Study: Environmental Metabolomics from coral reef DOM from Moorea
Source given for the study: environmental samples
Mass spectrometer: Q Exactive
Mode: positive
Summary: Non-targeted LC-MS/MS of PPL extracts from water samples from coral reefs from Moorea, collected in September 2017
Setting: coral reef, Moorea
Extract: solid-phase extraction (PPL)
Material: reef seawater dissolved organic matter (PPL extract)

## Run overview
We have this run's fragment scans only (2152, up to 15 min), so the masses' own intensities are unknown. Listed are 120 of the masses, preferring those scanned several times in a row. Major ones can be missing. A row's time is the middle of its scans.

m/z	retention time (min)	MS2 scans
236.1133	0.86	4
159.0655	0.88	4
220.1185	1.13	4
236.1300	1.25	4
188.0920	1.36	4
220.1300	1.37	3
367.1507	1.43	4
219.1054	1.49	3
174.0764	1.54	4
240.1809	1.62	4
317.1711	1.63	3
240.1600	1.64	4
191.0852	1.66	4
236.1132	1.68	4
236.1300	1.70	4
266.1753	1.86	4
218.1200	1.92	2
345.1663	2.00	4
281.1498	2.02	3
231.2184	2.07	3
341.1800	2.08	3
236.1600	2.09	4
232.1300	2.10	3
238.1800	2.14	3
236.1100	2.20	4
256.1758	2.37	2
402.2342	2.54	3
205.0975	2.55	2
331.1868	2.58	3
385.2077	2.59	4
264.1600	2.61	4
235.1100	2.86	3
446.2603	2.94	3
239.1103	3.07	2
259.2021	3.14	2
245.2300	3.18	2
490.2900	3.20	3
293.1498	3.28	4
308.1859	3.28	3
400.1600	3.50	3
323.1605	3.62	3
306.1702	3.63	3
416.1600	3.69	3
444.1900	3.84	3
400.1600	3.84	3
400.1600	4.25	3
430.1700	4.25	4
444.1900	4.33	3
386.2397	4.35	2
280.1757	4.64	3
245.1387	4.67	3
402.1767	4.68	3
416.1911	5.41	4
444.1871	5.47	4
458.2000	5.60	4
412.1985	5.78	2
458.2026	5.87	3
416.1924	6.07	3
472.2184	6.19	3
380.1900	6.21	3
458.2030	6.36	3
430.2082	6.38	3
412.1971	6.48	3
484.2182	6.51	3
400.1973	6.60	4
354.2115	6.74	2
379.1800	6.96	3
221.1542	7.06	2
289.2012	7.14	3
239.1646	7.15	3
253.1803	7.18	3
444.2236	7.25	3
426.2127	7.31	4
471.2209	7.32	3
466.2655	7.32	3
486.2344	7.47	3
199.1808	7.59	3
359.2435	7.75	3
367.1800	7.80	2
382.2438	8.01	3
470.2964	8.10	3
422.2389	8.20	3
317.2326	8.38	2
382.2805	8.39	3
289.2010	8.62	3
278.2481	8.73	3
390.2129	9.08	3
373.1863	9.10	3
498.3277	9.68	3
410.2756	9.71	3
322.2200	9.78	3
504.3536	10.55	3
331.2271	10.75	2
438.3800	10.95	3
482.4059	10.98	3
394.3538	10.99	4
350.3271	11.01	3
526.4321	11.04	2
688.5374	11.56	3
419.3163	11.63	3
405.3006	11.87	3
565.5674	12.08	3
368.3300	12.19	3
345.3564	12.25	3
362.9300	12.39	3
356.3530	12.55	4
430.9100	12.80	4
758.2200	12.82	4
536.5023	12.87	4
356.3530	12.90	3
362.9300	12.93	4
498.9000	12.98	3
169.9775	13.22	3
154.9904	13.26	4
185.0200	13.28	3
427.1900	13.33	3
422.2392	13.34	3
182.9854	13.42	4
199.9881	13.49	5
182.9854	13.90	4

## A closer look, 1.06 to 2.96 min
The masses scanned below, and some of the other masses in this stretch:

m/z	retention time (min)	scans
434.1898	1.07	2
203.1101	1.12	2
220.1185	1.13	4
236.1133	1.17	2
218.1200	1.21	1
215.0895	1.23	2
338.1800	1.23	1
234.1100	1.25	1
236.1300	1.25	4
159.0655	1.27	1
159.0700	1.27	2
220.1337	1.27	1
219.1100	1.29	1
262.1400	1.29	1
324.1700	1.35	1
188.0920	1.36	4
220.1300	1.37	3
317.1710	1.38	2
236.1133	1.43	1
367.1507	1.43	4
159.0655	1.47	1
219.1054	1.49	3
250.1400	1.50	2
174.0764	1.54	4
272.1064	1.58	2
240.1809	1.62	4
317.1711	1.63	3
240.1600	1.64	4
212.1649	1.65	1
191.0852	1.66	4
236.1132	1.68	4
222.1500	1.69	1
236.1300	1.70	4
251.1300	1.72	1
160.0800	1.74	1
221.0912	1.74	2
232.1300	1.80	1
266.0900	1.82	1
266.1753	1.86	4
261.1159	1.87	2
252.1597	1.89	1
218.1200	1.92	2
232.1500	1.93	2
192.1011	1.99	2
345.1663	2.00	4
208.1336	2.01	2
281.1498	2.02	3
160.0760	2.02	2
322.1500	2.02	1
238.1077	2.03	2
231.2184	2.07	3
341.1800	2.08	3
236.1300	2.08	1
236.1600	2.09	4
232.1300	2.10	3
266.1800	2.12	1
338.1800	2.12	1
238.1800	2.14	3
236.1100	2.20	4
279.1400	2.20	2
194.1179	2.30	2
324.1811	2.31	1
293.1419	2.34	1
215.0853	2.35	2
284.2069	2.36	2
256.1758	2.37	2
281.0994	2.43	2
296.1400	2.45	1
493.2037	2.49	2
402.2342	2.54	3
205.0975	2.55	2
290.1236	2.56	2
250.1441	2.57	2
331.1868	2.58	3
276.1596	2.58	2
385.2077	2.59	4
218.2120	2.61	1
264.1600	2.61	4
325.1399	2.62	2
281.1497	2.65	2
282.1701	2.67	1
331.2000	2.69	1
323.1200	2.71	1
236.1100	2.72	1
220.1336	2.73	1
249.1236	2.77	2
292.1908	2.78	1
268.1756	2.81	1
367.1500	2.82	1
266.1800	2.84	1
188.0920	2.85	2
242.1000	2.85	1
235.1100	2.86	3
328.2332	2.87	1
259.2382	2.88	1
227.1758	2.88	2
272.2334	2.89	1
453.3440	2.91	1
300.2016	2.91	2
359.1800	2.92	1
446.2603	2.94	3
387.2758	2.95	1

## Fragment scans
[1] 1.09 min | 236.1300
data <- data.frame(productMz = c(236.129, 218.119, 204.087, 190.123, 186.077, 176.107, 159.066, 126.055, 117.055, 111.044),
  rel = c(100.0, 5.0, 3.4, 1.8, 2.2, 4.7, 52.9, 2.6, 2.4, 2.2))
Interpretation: Tentative composition C13H18NO3+.

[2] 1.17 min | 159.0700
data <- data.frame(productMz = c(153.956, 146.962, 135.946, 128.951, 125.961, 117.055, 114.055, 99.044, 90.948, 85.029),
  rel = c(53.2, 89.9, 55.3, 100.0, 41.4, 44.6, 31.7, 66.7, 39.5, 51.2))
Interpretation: Reads as inorganic or metal-containing ion. A better scan would help confirm this. (p = 0.78)

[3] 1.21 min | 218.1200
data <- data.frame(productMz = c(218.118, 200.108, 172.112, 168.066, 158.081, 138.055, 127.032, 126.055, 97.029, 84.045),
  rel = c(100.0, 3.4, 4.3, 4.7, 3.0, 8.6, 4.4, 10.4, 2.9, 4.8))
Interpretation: Tentative composition C13H16NO2+. (p = 0.80).
Peak assignments:
  84.045 C4H6NO+
  97.029 C5H5O2+
  126.055 C6H8NO2+ (C7H8 lost)
  138.055 C7H8NO2+ (C6H8 lost)
  172.112 C12H14N+ (CH2O2 lost)
  200.108 C13H14NO+ (H2O lost)
  218.118 C13H16NO2+ (precursor)

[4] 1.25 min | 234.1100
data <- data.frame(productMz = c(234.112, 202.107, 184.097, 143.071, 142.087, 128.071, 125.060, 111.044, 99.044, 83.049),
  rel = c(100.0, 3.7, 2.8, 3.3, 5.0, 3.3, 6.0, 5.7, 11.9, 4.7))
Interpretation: Low-mass fragments fit 143.071 C7H11O3+, 142.087 C7H12NO2+, 128.071 C6H10NO2+, 125.060 C7H9O2+, 111.044 C6H7O2+, 99.044 C5H7O2+, 83.049 C5H7O+.

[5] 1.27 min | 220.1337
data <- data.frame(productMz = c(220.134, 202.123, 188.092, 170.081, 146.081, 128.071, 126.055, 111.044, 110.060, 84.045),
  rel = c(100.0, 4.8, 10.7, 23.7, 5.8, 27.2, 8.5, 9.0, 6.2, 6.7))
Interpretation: Likely formula C13H17NO2 ([M+H]+, ion C13H18NO2+). (p = 0.78).
Peak assignments:
  84.045 C4H6NO+
  110.060 C6H8NO+
  111.044 C6H7O2+
  126.055 C6H8NO2+ (C7H10 lost)
  128.071 C6H10NO2+ (C7H8 lost)
  202.123 C13H16NO+ (H2O lost)
  220.134 C13H18NO2+ (precursor)

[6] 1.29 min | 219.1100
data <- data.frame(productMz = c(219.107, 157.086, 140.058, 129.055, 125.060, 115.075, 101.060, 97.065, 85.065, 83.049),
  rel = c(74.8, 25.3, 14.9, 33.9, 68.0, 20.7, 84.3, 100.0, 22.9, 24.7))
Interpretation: Low-mass fragments fit 157.086 C8H13O3+, 125.060 C7H9O2+, 115.075 C6H11O2+, 101.060 C5H9O2+, 97.065 C6H9O+, 85.065 C5H9O+, 83.049 C5H7O+.

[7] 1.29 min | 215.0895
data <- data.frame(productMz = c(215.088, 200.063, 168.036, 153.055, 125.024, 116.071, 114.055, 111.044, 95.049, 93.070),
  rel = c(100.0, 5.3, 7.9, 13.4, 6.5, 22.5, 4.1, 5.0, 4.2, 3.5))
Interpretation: Tentative composition C8H16NaO5+. A better scan would help confirm this.

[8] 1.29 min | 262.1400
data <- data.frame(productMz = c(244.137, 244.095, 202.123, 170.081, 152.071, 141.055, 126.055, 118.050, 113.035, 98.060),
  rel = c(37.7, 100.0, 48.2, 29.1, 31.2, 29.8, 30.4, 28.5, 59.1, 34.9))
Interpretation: Low-mass fragments fit 170.081 C8H12NO3+, 152.071 C8H10NO2+, 141.055 C7H9O3+, 126.055 C6H8NO2+, 118.050 C4H8NO3+, 113.035 C4H5N2O2+, 98.060 C5H8NO+.

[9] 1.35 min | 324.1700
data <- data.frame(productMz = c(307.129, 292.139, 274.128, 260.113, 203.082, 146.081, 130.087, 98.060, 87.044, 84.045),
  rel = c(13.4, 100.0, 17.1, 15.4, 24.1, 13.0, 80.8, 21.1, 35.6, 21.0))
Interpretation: Low-mass fragments fit 146.081 C6H12NO3+, 130.087 C6H12NO2+, 98.060 C5H8NO+, 87.044 C4H7O2+, 84.045 C4H6NO+. Often a marker: 84.045 (glutamate or glutamine fragment); isomers are possible.

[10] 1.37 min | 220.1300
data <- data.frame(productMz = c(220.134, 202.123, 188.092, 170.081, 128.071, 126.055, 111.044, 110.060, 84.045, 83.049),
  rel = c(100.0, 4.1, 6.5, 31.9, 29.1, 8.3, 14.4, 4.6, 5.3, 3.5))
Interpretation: Formula candidates: C8H18N3O4+ 0.69. If right, neutral C8H17N3O4, [M+H]+. Under C8H18N3O4+: assigned product ions: 128.071 C6H10NO2+, 126.055 C6H8NO2+, 111.044 C6H7O2+, 110.060 C6H8NO+, 84.045 C4H6NO+, 83.049 C5H7O+.

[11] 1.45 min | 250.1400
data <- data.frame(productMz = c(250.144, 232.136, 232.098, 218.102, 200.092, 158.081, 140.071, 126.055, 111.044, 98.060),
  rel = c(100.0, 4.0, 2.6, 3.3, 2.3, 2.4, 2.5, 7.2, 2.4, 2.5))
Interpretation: Low-mass fragments fit 158.081 C7H12NO3+, 140.071 C7H10NO2+, 126.055 C6H8NO2+, 111.044 C6H7O2+, 98.060 C5H8NO+.

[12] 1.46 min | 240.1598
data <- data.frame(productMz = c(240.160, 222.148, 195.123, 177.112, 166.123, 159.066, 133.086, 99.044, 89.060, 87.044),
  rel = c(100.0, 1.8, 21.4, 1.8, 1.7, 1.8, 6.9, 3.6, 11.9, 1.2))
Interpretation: Tentative composition C13H22NO3+. A better scan would help confirm this. (p = 0.80).
Peak assignments:
  87.044 C4H7O2+
  99.044 C5H7O2+
  166.123 C10H16NO+ (C3H6O2 lost)
  222.148 C13H20NO2+ (H2O lost)
  240.160 C13H22NO3+ (precursor)

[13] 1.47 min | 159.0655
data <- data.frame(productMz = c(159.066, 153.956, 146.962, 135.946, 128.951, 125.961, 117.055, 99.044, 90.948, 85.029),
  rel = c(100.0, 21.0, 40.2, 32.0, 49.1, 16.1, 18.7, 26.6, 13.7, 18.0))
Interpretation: The ion is C7H11O4+. May be an in-source fragment. Much of the strong signal is not assigned to this ion.

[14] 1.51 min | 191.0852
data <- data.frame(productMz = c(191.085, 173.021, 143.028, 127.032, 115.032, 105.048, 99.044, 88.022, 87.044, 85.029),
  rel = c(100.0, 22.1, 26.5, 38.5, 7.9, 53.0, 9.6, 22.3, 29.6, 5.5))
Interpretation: Tentative composition C7H15N2O2S+. (p = 0.53).
Peak assignments:
  85.029 C4H5O2+
  87.044 C4H7O2+
  88.022 C3H6NS+
  99.044 C5H7O2+ (C2H8N2S lost)
  105.048 C3H9N2S+ (C4H6O2 lost)
  115.032 C4H7N2S+ (C3H8O2 lost)
  127.032 C5H7N2S+
  143.028 C5H7N2OS+
  191.085 C7H15N2O2S+ (precursor)

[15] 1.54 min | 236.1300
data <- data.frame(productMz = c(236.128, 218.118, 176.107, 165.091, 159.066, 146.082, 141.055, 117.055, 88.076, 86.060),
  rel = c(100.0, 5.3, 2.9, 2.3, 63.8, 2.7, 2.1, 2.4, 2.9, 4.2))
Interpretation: Tentative composition C13H18NO3+.

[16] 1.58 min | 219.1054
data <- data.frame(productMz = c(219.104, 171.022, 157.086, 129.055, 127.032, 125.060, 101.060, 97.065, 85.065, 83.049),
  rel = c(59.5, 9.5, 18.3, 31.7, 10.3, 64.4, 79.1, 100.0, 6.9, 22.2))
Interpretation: Tentative composition C10H19O3S+. (p = 0.88).
Peak assignments:
  83.049 C5H7O+
  85.065 C5H9O+
  97.065 C6H9O+
  101.060 C5H9O2+
  125.060 C7H9O2+
  129.055 C6H9O3+ (C4H10S lost)
  157.086 C8H13O3+ (C2H6S lost)
  219.104 C10H19O3S+ (precursor)

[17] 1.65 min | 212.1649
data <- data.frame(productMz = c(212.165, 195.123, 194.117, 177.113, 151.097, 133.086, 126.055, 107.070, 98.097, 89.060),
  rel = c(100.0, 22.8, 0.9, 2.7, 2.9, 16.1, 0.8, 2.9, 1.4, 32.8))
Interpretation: Tentative composition C12H22NO2+.

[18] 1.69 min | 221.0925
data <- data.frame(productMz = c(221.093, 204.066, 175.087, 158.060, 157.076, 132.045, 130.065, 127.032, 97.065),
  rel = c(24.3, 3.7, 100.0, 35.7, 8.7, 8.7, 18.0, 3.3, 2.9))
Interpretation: [M+H]+ of C11H12N2O3; best candidate, uncertain: Oxindolylalanine, NC(CC1C(=O)Nc2ccccc21)C(=O)O. (p = 0.64).
Chance of each structure for C11H12N2O3 [M+H]+:
  Oxindolylalanine, NC(CC1C(=O)Nc2ccccc21)C(=O)O: 64%
  O=C(O)C1CC2c3ccccc3NOC2N1: 4%
  2-(3-amino-2-oxo-3,4-dihydro-1H-quinolin-4-yl)acetic acid, NC1C(=O)Nc2ccccc2C1CC(=O)O: 4%
  O=C(O)C1CC2(O)c3ccccc3NC2N1: 3%
  something else: 25%
Peak assignments:
  130.065 C9H8N+ (C2H5NO3 lost)
  132.045 C8H6NO+ (C3H7NO2 lost)
  157.076 C10H9N2+ (CH2O2 + H2O lost)
  158.060 C10H8NO+ (CH5NO2 lost)
  175.087 C10H11N2O+ (CH2O2 lost)
  221.093 C11H13N2O3+ (precursor)

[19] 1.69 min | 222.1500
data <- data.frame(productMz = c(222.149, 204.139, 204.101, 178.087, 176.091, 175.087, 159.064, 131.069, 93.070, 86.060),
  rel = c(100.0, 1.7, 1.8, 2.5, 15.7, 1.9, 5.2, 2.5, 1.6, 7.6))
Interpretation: Tentative composition C13H20NO2+.

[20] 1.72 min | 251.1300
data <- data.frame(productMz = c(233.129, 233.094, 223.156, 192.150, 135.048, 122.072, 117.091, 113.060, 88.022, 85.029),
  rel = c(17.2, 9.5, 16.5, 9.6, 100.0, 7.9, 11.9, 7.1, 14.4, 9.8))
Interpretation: Low-mass fragments fit 117.091 C6H13O2+, 85.029 C4H5O2+.

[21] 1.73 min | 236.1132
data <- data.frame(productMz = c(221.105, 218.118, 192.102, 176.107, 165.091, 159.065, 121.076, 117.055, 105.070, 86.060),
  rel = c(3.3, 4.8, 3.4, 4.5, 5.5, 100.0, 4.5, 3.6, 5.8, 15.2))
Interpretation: Likely triacetin, CC(=O)OCC(COC(C)=O)OC(C)=O (C9H14O6, [M+NH4]+). (p = 0.78).
Chance of each structure for C9H14O6 [M+NH4]+:
  triacetin, CC(=O)OCC(COC(C)=O)OC(C)=O: 78%
  1,1-diacetyloxypropan-2-yl acetate, CC(=O)OC(C)C(OC(C)=O)OC(C)=O: 4%
  something else: 18%
Peak assignments:
  105.070 C8H9+
  159.065 C7H11O4+ (C2H7NO2 lost)

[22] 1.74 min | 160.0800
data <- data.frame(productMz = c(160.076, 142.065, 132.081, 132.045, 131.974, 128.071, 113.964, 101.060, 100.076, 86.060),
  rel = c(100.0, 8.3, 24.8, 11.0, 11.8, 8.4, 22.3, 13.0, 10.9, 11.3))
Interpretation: Low-mass fragments fit 100.076 C5H10NO+, 86.060 C4H8NO+.

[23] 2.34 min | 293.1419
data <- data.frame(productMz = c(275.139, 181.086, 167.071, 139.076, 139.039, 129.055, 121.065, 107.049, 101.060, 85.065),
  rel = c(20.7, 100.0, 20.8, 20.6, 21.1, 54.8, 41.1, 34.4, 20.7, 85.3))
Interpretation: Formula candidates: C13H25O5S+ 0.40. Low-mass fragments fit 129.055 C6H9O3+, 121.065 C8H9O+, 107.049 C7H7O+, 101.060 C5H9O2+, 85.065 C5H9O+.

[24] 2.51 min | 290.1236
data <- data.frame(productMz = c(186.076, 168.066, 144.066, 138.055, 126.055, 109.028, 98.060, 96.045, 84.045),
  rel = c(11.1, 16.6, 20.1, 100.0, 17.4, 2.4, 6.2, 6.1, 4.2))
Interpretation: The ion is C12H20NO7+. (p = 1.00).
Peak assignments:
  84.045 C4H6NO+
  96.045 C5H6NO+
  98.060 C5H8NO+
  126.055 C6H8NO2+
  138.055 C7H8NO2+
  144.066 C6H10NO3+
  168.066 C8H10NO3+
  186.076 C8H12NO4+

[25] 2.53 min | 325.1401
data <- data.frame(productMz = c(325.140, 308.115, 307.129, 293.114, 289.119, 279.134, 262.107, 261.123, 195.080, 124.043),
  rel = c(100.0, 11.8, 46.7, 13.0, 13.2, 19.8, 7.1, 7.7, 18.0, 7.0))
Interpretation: Likely formula C15H20N2O6 ([M+H]+, ion C15H21N2O6+). (p = 0.85).
Peak assignments:
  195.080 C14H11O+
  261.123 C14H17N2O3+ (CH2O2 + H2O lost)
  279.134 C14H19N2O4+ (CH2O2 lost)
  289.119 C15H17N2O4+ (2 H2O lost)
  293.114 C14H17N2O5+ (CH4O lost)
  307.129 C15H19N2O5+ (H2O lost)
  325.140 C15H21N2O6+ (precursor)

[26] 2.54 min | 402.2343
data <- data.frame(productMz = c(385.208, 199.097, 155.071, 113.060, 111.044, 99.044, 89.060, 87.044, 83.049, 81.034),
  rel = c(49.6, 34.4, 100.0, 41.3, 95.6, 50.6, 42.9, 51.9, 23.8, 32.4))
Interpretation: Likely formula C16H32O10 ([M+NH4]+, ion C16H36NO10+). (p = 0.99). Likely class: Organooxygen compounds.
Peak assignments:
  81.034 C5H5O+
  83.049 C5H7O+
  87.044 C4H7O2+
  89.060 C4H9O2+
  99.044 C5H7O2+
  111.044 C6H7O2+
  113.060 C6H9O2+
  155.071 C8H11O3+
  199.097 C10H15O4+
  385.208 C16H33O10+ (NH3 lost)

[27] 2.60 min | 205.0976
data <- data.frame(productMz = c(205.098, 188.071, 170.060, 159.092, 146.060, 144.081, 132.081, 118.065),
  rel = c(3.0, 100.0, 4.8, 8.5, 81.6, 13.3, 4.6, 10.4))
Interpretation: Tryptophan, C11H12N2O2, [M+H]+, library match (level 2). SMILES NC(Cc1c[nH]c2ccccc12)C(=O)O Alternative with the same formula: O=C(O)CNCc1c[nH]c2ccccc12.
Peak assignments:
  118.065 C8H8N+ (C3H5NO2 lost)
  132.081 C9H10N+ (C2H3NO2 lost)
  144.081 C10H10N+ (CH3NO2 lost)
  146.060 C9H8NO+ (C2H5NO lost)
  159.092 C10H11N2+ (CH2O2 lost)
  170.060 C11H8NO+ (H2O + NH3 lost)
  188.071 C11H10NO2+ (NH3 lost)
  205.098 C11H13N2O2+ (precursor)

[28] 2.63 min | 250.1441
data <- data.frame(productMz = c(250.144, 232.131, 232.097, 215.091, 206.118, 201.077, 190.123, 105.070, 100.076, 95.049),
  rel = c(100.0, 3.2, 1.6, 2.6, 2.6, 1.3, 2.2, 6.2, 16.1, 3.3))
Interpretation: The ion is C14H20NO3+. (p = 0.99).
Peak assignments:
  95.049 C6H7O+
  100.076 C5H10NO+
  105.070 C8H9+
  190.123 C12H16NO+ (C2H4O2 lost)
  206.118 C12H16NO2+ (C2H4O lost)
  250.144 C14H20NO3+ (precursor)

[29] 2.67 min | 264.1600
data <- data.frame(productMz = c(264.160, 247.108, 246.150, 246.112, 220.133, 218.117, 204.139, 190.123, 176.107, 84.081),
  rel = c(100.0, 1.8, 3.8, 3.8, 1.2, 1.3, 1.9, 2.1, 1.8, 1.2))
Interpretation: Tentative composition C15H22NO3+. (p = 0.81).
Peak assignments:
  84.081 C5H10N+
  176.107 C11H14NO+ (C4H8O2 lost)
  190.123 C12H16NO+ (C3H6O2 lost)
  204.139 C13H18NO+ (C2H4O2 lost)
  218.117 C13H16NO2+ (C2H6O lost)
  220.133 C13H18NO2+ (C2H4O lost)
  264.160 C15H22NO3+ (precursor)

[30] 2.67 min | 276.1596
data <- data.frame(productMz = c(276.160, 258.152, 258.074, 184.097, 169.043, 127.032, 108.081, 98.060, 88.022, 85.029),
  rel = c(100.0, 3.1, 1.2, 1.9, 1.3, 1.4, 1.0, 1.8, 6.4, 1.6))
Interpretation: The ion is C16H22NO3+.

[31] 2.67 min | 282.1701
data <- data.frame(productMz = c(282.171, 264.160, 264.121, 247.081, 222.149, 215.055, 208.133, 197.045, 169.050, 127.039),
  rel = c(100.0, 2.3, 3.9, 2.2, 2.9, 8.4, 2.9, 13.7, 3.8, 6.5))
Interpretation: Tentative composition C15H24NO4+.

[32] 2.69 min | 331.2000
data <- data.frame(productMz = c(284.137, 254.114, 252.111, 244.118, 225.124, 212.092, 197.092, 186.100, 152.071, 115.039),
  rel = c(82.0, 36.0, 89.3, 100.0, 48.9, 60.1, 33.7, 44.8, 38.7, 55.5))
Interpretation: Low-mass fragments fit 152.071 C8H10NO2+, 115.039 C5H7O3+.

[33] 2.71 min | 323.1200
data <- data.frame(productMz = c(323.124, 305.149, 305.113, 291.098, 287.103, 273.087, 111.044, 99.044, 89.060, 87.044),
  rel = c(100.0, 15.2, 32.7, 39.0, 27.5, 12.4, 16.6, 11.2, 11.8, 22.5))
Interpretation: Low-mass fragments fit 111.044 C6H7O2+, 99.044 C5H7O2+, 89.060 C4H9O2+, 87.044 C4H7O2+. Often a marker: 89.060 (polyethylene glycol unit); isomers are possible.

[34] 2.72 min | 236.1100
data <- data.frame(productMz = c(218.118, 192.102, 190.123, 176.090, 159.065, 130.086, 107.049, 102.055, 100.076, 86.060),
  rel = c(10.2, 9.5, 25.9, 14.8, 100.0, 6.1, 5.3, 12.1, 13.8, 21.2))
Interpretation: Low-mass fragments fit 107.049 C7H7O+, 100.076 C5H10NO+, 86.060 C4H8NO+.

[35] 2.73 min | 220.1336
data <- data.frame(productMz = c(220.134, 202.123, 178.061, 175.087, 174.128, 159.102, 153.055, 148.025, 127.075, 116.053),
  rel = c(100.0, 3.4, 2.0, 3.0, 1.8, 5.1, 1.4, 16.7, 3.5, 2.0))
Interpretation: Tentative composition C13H18NO2+.

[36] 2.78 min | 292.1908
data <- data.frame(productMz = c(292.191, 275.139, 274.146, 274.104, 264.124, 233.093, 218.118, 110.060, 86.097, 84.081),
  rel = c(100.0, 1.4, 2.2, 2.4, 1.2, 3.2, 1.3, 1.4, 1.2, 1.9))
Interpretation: Tentative composition C17H26NO3+. A better scan would help confirm this. (p = 0.74).
Peak assignments:
  84.081 C5H10N+
  86.097 C5H12N+
  110.060 C6H8NO+
  218.118 C13H16NO2+ (C4H10O lost)
  292.191 C17H26NO3+ (precursor)

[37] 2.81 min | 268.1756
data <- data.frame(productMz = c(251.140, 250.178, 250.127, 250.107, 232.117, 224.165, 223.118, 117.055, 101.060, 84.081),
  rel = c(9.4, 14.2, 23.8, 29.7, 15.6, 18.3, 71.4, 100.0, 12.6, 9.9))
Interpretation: Likely formula C11H22O6 ([M+NH4]+, ion C11H26NO6+). A better scan would help confirm this. (p = 0.83).
Peak assignments:
  101.060 C5H9O2+
  117.055 C5H9O3+
  223.118 C9H19O6+ (C2H7N lost)

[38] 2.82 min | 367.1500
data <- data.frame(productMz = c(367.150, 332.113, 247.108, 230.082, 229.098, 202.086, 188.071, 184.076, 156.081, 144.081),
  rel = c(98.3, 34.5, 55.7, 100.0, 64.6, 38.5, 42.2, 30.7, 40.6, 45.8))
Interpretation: Formula candidates: C17H23N2O7+ 0.82. If right, neutral C17H22N2O7, [M+H]+. Under C17H23N2O7+: assigned product ions: 332.113 C17H18NO6+, 247.108 C13H15N2O3+, 230.082 C13H12NO3+, 229.098 C13H13N2O2+, 202.086 C12H12NO2+, 188.071 C11H10NO2+, 184.076 C12H10NO+, 156.081 C11H10N+, 144.081 C10H10N+. Neutral losses: H2O + NH3 to 332.113.

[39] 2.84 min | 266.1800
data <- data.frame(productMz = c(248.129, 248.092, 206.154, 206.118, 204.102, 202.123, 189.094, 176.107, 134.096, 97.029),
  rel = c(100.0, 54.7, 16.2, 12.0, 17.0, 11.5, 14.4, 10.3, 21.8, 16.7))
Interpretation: Not annotated.

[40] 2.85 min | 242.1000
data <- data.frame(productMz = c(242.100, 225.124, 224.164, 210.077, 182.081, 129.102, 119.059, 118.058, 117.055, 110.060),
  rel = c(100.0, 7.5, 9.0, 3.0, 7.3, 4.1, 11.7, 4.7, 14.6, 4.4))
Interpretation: Tentative composition C9H17NNaO5+. A better scan would help confirm this.

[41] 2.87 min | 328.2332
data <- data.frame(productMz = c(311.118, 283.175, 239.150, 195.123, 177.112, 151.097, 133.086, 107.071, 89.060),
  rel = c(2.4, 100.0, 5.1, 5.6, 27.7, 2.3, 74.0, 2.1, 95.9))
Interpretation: [M+NH4]+ of C14H30O7; best candidate, uncertain: CCOCCOCCOCCOCCOCCOCCO. (p = 0.63).
Chance of each structure for C14H30O7 [M+NH4]+:
  CCOCCOCCOCCOCCOCCOCCO: 63%
  something else: 37%
Peak assignments:
  89.060 C4H9O2+
  133.086 C6H13O3+
  177.112 C8H17O4+
  195.123 C8H19O5+
  239.150 C10H23O6+ (C4H11NO lost)
  283.175 C12H27O7+ (C2H7N lost)

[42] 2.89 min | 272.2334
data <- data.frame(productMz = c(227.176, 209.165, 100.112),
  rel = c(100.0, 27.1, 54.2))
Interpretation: Formula candidates: C14H30N3O2+ 0.78. If right, neutral C14H29N3O2, [M+H]+. Under C14H30N3O2+: peaks explained: 227.176 C12H23N2O2+, 209.165 C12H21N2O+, 100.112 C6H14N+. Neutral losses: C2H7N to 227.176.

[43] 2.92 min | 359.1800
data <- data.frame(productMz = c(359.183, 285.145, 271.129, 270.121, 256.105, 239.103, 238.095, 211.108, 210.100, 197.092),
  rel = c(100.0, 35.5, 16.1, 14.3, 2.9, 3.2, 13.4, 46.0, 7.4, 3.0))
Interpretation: Likely formula C16H26N2O7 ([M+H]+, ion C16H27N2O7+). (p = 0.76).
Peak assignments:
  197.092 C9H13N2O3+
  210.100 C10H14N2O3+•
  211.108 C10H15N2O3+
  238.095 C11H14N2O4+•
  239.103 C11H15N2O4+
  270.121 C12H18N2O5+•
  271.129 C12H19N2O5+ (C4H8O2 lost)
  285.145 C13H21N2O5+ (C3H6O2 lost)
  359.183 C16H27N2O7+ (precursor)

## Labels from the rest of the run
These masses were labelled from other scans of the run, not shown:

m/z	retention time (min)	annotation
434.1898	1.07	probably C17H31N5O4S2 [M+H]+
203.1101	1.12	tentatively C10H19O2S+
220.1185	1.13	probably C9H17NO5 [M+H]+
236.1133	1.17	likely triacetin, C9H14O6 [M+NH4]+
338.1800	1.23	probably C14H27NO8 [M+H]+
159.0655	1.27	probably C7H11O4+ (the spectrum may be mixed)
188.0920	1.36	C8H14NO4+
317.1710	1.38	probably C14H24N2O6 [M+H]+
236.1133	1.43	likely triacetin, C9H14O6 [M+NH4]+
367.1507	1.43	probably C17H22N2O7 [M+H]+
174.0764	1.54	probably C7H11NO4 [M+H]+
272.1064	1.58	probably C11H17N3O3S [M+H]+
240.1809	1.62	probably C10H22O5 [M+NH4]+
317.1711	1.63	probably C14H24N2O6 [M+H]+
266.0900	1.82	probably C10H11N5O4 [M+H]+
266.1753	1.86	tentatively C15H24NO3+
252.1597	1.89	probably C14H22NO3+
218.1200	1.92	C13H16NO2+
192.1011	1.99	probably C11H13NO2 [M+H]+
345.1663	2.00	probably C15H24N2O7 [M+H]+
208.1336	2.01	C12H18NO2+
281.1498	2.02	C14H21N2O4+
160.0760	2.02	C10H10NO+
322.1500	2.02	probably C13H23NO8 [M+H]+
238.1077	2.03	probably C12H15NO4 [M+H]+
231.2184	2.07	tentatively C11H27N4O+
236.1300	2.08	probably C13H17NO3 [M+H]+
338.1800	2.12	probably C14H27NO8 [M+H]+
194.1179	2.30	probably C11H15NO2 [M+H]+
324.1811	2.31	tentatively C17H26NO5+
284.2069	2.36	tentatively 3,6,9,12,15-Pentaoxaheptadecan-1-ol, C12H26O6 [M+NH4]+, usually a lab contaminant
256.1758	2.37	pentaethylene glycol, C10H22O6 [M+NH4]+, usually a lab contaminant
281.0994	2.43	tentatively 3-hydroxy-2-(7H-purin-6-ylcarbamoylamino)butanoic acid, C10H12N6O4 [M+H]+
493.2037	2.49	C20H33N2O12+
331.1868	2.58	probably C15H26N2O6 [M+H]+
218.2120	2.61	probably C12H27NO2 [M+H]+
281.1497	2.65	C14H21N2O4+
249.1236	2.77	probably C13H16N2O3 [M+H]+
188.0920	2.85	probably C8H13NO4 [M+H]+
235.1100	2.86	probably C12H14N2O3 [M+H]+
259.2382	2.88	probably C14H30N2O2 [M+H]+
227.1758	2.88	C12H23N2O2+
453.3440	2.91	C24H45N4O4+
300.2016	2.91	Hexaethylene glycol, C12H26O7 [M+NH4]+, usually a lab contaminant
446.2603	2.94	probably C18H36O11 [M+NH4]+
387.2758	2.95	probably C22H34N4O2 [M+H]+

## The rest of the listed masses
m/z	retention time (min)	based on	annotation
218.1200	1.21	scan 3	tentatively C13H16NO2+
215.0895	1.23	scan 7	tentatively C8H16NaO5+
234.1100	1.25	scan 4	not assigned
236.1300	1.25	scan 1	tentatively C13H18NO3+
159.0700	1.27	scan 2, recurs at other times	probably an inorganic or metal-containing ion (perhaps background, or a peak's tail)
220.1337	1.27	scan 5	probably C13H17NO2 [M+H]+
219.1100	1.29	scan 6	not assigned
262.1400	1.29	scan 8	not assigned
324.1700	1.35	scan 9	not assigned
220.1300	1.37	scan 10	not assigned
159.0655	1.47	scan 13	probably C7H11O4+ (the spectrum may be mixed)
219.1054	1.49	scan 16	tentatively C10H19O3S+
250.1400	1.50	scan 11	not assigned
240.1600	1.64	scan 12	tentatively C13H22NO3+
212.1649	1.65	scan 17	tentatively C12H22NO2+
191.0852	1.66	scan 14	tentatively C7H15N2O2S+
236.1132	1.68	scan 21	likely triacetin, C9H14O6 [M+NH4]+
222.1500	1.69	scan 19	tentatively C13H20NO2+
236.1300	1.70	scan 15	tentatively C13H18NO3+
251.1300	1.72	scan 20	not assigned
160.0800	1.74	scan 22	not assigned
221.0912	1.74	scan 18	tentatively Oxindolylalanine, C11H12N2O3 [M+H]+
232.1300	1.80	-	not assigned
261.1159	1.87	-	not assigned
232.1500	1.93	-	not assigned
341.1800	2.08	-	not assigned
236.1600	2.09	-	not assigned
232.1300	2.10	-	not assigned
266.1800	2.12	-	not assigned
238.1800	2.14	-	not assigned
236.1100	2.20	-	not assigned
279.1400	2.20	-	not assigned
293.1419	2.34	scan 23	not assigned
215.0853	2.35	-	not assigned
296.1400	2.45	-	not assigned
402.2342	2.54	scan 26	probably C16H32O10 [M+NH4]+
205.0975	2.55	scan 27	putatively Tryptophan or an isomer, C11H12N2O2 [M+H]+
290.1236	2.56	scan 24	C12H20NO7+
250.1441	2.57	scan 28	C14H20NO3+
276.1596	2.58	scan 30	probably C16H22NO3+
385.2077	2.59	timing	probably [M+H]+ of the molecule that gives 402.2342 (C16H32O10)
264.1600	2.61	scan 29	tentatively C15H22NO3+
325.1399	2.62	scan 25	probably C15H20N2O6 [M+H]+
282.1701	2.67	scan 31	tentatively C15H24NO4+
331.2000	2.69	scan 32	not assigned
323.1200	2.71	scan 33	not assigned
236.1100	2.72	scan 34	not assigned
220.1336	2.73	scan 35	tentatively C13H18NO2+
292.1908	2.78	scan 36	tentatively C17H26NO3+
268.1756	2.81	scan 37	probably C11H22O6 [M+NH4]+
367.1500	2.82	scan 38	not assigned
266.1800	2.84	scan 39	not assigned
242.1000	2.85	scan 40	tentatively C9H17NNaO5+
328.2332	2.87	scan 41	tentatively CCOCCOCCOCCOCCOCCOCCO, C14H30O7 [M+NH4]+, usually a lab contaminant
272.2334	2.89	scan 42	not assigned
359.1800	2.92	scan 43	probably C16H26N2O7 [M+H]+

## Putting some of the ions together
- At 2.54 min, 2 masses probably come from one molecule, C16H32O10: 402.2342 [M+NH4]+ and 385.2077 [M+H]+.